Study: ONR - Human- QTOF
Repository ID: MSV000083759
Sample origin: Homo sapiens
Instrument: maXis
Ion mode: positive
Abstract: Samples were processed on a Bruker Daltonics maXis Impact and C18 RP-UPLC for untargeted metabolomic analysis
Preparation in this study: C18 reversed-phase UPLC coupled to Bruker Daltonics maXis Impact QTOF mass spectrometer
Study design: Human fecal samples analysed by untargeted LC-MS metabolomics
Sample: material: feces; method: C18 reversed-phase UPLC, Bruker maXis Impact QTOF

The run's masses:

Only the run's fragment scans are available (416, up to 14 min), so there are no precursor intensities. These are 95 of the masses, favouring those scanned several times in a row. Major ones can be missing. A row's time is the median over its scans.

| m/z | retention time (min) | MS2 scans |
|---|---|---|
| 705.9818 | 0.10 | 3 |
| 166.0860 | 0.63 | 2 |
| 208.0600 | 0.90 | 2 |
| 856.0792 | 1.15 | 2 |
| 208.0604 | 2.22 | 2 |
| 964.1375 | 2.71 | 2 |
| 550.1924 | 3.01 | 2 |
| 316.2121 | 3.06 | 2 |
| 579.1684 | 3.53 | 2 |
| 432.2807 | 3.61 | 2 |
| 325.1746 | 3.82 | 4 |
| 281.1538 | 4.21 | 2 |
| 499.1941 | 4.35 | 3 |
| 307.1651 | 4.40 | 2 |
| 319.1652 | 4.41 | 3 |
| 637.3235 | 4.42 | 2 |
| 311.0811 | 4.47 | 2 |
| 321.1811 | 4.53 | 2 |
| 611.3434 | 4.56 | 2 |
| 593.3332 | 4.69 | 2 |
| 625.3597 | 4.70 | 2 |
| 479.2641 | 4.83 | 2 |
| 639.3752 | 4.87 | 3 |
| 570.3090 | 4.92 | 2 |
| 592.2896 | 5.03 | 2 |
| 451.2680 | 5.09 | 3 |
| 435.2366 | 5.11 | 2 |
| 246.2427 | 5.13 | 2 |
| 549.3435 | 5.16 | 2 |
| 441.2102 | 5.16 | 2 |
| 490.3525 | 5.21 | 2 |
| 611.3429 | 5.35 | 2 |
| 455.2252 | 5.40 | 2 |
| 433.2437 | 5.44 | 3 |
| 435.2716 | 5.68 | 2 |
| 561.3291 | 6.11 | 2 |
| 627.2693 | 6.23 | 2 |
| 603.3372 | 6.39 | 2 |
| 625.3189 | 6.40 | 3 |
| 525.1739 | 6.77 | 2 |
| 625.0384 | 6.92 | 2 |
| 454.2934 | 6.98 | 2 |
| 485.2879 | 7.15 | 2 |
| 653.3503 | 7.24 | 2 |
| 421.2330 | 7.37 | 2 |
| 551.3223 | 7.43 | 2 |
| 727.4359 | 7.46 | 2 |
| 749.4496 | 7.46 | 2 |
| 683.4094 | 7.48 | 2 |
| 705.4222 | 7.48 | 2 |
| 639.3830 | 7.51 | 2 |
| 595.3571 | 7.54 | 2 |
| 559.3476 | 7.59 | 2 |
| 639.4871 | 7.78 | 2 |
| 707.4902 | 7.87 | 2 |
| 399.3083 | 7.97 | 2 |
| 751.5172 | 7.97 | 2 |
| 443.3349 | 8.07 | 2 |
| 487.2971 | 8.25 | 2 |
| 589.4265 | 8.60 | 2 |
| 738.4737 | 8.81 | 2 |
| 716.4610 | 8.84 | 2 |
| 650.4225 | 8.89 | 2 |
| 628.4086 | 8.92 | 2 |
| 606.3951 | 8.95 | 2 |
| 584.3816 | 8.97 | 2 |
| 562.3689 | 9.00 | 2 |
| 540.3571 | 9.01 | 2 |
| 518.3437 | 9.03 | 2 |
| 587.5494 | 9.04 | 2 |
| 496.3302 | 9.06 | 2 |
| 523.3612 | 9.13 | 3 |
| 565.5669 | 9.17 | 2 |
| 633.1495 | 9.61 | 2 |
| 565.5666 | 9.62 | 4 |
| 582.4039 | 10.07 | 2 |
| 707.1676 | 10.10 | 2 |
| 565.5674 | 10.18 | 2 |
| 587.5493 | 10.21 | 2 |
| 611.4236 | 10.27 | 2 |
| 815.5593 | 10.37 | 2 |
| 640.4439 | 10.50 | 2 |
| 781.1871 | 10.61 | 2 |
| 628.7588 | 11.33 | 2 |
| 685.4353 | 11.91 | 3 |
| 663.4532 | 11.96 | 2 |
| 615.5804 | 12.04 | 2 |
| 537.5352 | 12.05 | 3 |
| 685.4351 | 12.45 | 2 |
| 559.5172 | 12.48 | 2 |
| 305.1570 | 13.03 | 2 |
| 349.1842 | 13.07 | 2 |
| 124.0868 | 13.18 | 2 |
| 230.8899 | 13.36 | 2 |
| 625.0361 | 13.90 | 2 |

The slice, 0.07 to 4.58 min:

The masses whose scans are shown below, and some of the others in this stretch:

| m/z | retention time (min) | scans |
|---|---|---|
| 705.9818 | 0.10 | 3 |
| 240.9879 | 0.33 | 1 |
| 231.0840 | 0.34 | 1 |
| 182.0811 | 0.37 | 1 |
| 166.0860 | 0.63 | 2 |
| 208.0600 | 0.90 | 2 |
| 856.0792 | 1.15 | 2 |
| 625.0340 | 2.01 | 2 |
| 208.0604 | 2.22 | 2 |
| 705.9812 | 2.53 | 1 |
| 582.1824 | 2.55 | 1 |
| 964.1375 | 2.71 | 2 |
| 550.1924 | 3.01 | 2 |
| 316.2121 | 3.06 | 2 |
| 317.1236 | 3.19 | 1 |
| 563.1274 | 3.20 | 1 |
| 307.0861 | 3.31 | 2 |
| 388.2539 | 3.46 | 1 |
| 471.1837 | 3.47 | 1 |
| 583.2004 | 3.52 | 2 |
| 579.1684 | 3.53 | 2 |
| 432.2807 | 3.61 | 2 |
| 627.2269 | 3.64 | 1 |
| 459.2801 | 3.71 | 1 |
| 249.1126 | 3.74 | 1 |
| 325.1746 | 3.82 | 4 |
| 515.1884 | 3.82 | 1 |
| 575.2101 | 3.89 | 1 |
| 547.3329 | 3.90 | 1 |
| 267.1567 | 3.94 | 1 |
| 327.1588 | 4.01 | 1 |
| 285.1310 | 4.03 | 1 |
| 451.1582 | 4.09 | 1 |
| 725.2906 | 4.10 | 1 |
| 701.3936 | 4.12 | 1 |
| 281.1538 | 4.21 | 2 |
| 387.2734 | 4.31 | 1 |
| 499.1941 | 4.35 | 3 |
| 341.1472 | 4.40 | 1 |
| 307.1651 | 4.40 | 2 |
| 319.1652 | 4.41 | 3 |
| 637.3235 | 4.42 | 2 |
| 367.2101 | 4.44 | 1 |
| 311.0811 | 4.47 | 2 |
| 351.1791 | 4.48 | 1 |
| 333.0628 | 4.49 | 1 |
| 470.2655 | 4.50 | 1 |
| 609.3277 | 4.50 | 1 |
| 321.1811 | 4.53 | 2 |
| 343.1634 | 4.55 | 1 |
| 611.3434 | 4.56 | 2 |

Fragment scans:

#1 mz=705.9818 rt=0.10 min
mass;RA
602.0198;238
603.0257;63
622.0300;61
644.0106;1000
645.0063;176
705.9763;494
Candidate ion formulas, none certain: C19H22FKNO20S2+, score 0.89. Top candidate: [M+K]+ of C19H22FNO20S2. Assuming C19H22FKNO20S2+: peaks explained: 622.0300 C19H21KNO20+, 602.0198 C17H22FKNO17S+.

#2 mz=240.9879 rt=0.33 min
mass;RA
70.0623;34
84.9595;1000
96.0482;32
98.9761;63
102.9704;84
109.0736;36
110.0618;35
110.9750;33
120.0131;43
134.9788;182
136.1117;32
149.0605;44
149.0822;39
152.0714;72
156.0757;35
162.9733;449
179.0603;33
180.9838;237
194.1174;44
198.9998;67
Likely inorganic or metal-containing ion. (p = 0.80)

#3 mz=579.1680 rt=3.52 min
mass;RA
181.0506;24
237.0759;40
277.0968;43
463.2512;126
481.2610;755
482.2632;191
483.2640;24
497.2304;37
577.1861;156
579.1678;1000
The ion is C25H32NaO14+. A better scan would help confirm this. Some main peaks are unassigned, so the spectrum may be mixed.

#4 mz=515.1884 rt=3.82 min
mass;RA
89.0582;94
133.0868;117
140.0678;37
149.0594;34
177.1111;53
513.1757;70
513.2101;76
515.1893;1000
Tentative composition C25H32NaO10+. A better scan would help confirm this.

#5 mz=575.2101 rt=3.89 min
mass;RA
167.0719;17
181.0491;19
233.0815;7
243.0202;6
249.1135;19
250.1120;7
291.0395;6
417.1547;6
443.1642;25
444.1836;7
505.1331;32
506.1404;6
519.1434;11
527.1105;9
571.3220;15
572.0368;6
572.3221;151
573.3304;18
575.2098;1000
Tentative composition C27H36NaO12+.

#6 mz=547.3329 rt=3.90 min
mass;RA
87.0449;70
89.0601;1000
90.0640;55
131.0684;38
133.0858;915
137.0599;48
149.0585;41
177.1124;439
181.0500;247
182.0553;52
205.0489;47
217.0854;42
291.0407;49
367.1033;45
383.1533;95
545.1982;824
[M+H]+ of C24H50O13, probably dodecaethylene glycol, OCCOCCOCCOCCOCCOCCOCCOCCOCCOCCOCCOCCO. (p = 0.79).
Assigned peaks: m/z 87.0449 C4H7O2+; m/z 89.0601 C4H9O2+; m/z 133.0858 C6H13O3+; m/z 137.0599 C8H9O2+; m/z 177.1124 C8H17O4+; m/z 181.0500 C9H9O4+; m/z 205.0489 C11H9O4+; m/z 217.0854 C13H13O3+
Candidates for C24H50O13 [M+H]+, with the chance of each: dodecaethylene glycol, OCCOCCOCCOCCOCCOCCOCCOCCOCCOCCOCCOCCO (0.79); not listed (0.21)

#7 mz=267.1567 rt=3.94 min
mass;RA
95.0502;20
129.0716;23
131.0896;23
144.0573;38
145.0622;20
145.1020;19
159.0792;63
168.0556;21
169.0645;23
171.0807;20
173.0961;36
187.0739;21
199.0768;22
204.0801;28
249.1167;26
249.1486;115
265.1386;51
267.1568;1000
The ion is C13H24NaO4+. A better scan would help confirm this.

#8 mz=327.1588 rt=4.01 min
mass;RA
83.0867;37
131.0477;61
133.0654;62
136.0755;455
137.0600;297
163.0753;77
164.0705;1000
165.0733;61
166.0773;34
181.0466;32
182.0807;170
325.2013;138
The ion is C20H23O4+. A better scan would help confirm this. Some main peaks are unassigned, so the spectrum may be mixed.

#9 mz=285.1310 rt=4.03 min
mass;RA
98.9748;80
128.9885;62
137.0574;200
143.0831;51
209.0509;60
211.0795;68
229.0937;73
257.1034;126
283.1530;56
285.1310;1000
The ion is C12H22NaO6+. Another ion of the same compound would help confirm this.

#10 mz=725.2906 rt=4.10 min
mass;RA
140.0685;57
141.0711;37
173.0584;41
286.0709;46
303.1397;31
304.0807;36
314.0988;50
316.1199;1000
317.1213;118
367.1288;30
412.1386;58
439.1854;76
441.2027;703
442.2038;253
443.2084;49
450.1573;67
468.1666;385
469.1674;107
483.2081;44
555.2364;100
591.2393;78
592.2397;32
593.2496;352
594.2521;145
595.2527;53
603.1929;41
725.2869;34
Tentative composition C37H45N2O13+. (p = 0.65).
Assigned peaks: m/z 286.0709 C15H12NO5+; m/z 316.1199 C20H16N2O2+•; m/z 412.1386 C22H22NO7+; m/z 439.1854 C24H27N2O6+; m/z 441.2027 C24H29N2O6+; m/z 468.1666 C25H26NO8+; m/z 483.2081 C20H35O13+; m/z 555.2364 C34H35O7+ loss of C3H10N2O6; m/z 593.2496 C32H37N2O9+ loss of C5H8O4; m/z 725.2869 C37H45N2O13+ (precursor)

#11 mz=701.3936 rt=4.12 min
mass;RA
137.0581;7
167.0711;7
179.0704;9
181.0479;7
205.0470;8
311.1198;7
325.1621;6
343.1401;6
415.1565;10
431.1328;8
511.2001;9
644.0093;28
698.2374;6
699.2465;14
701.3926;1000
Tentative composition C30H62NaO16+. Another ion of the same compound would help confirm this.

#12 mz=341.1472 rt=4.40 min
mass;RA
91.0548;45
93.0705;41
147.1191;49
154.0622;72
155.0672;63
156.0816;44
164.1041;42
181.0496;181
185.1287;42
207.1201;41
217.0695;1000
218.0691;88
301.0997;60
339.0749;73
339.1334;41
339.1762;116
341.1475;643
The ion is C17H22N2NaO4+. Another ion of the same compound would help confirm this.

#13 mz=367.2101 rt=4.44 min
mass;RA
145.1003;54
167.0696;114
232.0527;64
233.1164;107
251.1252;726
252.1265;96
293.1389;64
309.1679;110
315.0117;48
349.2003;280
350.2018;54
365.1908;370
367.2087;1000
Likely formula C18H32O6 ([M+Na]+, ion C18H32NaO6+). A better scan would help confirm this. (p = 0.81).
Assigned peaks: m/z 145.1003 C11H13+; m/z 167.0696 C9H11O3+; m/z 251.1252 C12H20NaO4+ loss of C6H12O2; m/z 309.1679 C15H26NaO5+ loss of C3H6O; m/z 367.2087 C18H32NaO6+ (precursor)

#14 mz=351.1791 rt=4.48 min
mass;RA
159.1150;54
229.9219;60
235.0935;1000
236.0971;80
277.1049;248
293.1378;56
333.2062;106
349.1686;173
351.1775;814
Tentative composition C17H28NaO6+. (p = 0.50).
Assigned peaks: m/z 235.0935 C11H16NaO4+ loss of C6H12O2; m/z 277.1049 C13H18NaO5+ loss of C4H10O; m/z 351.1775 C17H28NaO6+ (precursor)

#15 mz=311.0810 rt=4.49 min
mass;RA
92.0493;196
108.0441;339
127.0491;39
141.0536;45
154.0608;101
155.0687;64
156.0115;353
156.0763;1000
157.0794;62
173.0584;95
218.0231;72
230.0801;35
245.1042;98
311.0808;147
[M+H]+ of C12H14N4O4S, probably Sulfadimethoxine, COc1cc(NS(=O)(=O)c2ccc(N)cc2)nc(OC)n1. (p = 0.79).
Assigned peaks: m/z 92.0493 C6H6N+; m/z 108.0441 C6H6NO+; m/z 141.0536 C7H9O3+ loss of C5H6N4OS; m/z 154.0608 C6H8N3O2+ loss of C6H7NO2S; m/z 156.0115 C6H6NO2S+ loss of C6H9N3O2; m/z 156.0763 C6H10N3O2+ loss of C6H5NO2S; m/z 218.0231 C6H8N3O4S+ loss of C6H7N; m/z 245.1042 C12H13N4O2+ loss of H2O2S; m/z 311.0808 C12H15N4O4S+ (precursor)
Candidates for C12H14N4O4S [M+H]+, with the chance of each: Sulfadimethoxine, COc1cc(NS(=O)(=O)c2ccc(N)cc2)nc(OC)n1 (0.79); sulphamoprine, COc1cc(OC)nc(NS(=O)(=O)c2ccc(N)cc2)n1 (0.09); Sulfadoxine, COc1ncnc(NS(=O)(=O)c2ccc(N)cc2)c1OC (0.05); not listed (0.07)

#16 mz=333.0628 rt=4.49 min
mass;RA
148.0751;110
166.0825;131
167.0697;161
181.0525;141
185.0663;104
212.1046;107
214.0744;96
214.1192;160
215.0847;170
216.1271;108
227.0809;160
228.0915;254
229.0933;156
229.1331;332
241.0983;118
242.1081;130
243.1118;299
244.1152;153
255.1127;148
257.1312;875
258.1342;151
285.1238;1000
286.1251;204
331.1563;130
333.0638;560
Comes out with scan 15, and the two masses fit one molecule, C12H14N4O4S, as [M+H]+ there and [M+Na]+ here. So this ion is probably C12H14N4NaO4S+.

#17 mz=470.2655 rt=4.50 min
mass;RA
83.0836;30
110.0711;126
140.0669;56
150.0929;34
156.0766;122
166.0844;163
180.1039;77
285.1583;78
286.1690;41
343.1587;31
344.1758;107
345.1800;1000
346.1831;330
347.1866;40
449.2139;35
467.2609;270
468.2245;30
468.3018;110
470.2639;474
By mass alone: 156.0766 C6H10N3O2+, 110.0711 C5H8N3+.

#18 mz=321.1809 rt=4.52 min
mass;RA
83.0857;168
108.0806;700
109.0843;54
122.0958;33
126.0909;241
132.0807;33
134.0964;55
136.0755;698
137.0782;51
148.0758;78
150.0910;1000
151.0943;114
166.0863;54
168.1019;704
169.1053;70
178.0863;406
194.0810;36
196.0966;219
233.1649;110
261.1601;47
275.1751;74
Likely formula C17H24N2O4 ([M+H]+, ion C17H25N2O4+). A better scan would help confirm this. (p = 0.86).
Assigned peaks: m/z 83.0857 C6H11+; m/z 108.0806 C7H10N+; m/z 126.0909 C7H12NO+ loss of C10H13NO3; m/z 134.0964 C9H12N+ loss of C8H13NO4; m/z 136.0755 C8H10NO+ loss of C9H15NO3; m/z 148.0758 C9H10NO+ loss of C8H15NO3; m/z 150.0910 C9H12NO+ loss of C8H13NO3; m/z 166.0863 C9H12NO2+ loss of C8H13NO2; m/z 168.1019 C9H14NO2+ loss of C8H11NO2; m/z 178.0863 C10H12NO2+ loss of C7H13NO2; m/z 196.0966 C10H14NO3+ loss of C7H11NO; m/z 233.1649 C14H21N2O+ loss of C3H4O3; m/z 261.1601 C15H21N2O2+ loss of C2H4O2; m/z 275.1751 C16H23N2O2+ loss of CH2O2

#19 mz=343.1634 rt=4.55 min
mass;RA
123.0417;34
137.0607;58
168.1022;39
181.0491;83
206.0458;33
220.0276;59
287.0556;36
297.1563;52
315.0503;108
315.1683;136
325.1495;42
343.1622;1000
Elutes with scan 18, and together they fit one molecule, C17H24N2O4, as [M+H]+ there and [M+Na]+ here. The ion is then C17H24N2NaO4+.
Assigned peaks: m/z 123.0417 C5H8NaO2+; m/z 168.1022 C9H14NO2+ loss of C8H10NNaO2; m/z 181.0491 C9H9O4+ loss of C8H15N2Na; m/z 297.1563 C16H22N2NaO2+ loss of CH2O2; m/z 315.1683 C16H24N2NaO3+ loss of CO; m/z 343.1622 C17H24N2NaO4+ (precursor)

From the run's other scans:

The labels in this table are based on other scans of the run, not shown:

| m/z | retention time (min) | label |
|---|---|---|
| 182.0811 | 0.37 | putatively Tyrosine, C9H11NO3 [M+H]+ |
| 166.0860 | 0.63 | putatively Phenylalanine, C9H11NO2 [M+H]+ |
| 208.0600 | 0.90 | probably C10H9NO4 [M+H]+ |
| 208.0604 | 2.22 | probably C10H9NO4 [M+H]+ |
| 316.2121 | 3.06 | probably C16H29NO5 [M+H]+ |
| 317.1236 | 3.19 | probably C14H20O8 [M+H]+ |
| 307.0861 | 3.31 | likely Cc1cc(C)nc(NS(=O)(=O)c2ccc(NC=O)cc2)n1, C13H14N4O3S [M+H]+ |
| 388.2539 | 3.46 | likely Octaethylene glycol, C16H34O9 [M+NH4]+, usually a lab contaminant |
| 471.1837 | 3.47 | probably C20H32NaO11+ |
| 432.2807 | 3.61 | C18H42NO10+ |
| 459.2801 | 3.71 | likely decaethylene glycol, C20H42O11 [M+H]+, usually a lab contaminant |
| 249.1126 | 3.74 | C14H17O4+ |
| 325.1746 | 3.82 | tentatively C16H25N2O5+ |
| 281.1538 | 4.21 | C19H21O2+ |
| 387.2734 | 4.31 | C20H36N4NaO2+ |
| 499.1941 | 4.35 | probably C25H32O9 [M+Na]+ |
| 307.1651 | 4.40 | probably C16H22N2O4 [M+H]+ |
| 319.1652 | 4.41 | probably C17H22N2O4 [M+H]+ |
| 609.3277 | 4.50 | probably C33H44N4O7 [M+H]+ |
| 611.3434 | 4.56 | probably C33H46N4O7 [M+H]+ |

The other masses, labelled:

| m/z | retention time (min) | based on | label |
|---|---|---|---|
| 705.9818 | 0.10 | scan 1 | no label |
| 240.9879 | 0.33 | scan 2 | probably an inorganic or metal-containing ion |
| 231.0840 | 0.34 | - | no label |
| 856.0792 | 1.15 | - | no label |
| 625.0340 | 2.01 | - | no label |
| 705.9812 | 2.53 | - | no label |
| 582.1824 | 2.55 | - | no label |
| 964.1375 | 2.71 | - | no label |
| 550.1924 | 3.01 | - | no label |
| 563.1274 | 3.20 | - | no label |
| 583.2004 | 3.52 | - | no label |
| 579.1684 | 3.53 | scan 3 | probably C25H32NaO14+ (the spectrum may be mixed) |
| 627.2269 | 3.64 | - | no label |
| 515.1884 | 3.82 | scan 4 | tentatively C25H32NaO10+ |
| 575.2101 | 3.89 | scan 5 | tentatively C27H36NaO12+ |
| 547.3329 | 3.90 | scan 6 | likely dodecaethylene glycol, C24H50O13 [M+H]+, usually a lab contaminant |
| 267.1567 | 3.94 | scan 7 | probably C13H24NaO4+ |
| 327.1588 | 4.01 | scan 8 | probably C20H23O4+ (the spectrum may be mixed) |
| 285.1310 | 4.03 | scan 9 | probably C12H22NaO6+ |
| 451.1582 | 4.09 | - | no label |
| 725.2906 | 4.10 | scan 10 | tentatively C37H45N2O13+ |
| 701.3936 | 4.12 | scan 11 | tentatively C30H62NaO16+ |
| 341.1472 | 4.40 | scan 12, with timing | probably [M+Na]+ of the molecule that gives 319.1652 (C17H22N2O4) |
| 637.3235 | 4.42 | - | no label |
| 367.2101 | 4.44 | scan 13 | probably C18H32O6 [M+Na]+ |
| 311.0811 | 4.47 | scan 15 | likely Sulfadimethoxine, C12H14N4O4S [M+H]+, often an added standard |
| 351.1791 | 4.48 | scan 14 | tentatively C17H28NaO6+ |
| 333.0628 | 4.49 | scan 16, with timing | probably [M+Na]+ of the molecule that gives 311.0811 (likely Sulfadimethoxine), often an added standard |
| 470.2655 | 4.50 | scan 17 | no label |
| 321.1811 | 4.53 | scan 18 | probably C17H24N2O4 [M+H]+ |
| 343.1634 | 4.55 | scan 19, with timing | probably [M+Na]+ of the molecule that gives 321.1811 (C17H24N2O4) |

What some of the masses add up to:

- At 4.41 min, 2 masses probably come from one molecule, C17H22N2O4: 319.1652 [M+H]+ and 341.1472 [M+Na]+.
- At 4.47 min, 2 masses probably come from one molecule, likely Sulfadimethoxine (C12H14N4O4S), often an added standard: 311.0811 [M+H]+ and 333.0628 [M+Na]+.
- At 4.53 min, 2 masses probably come from one molecule, C17H24N2O4: 321.1811 [M+H]+ and 343.1634 [M+Na]+.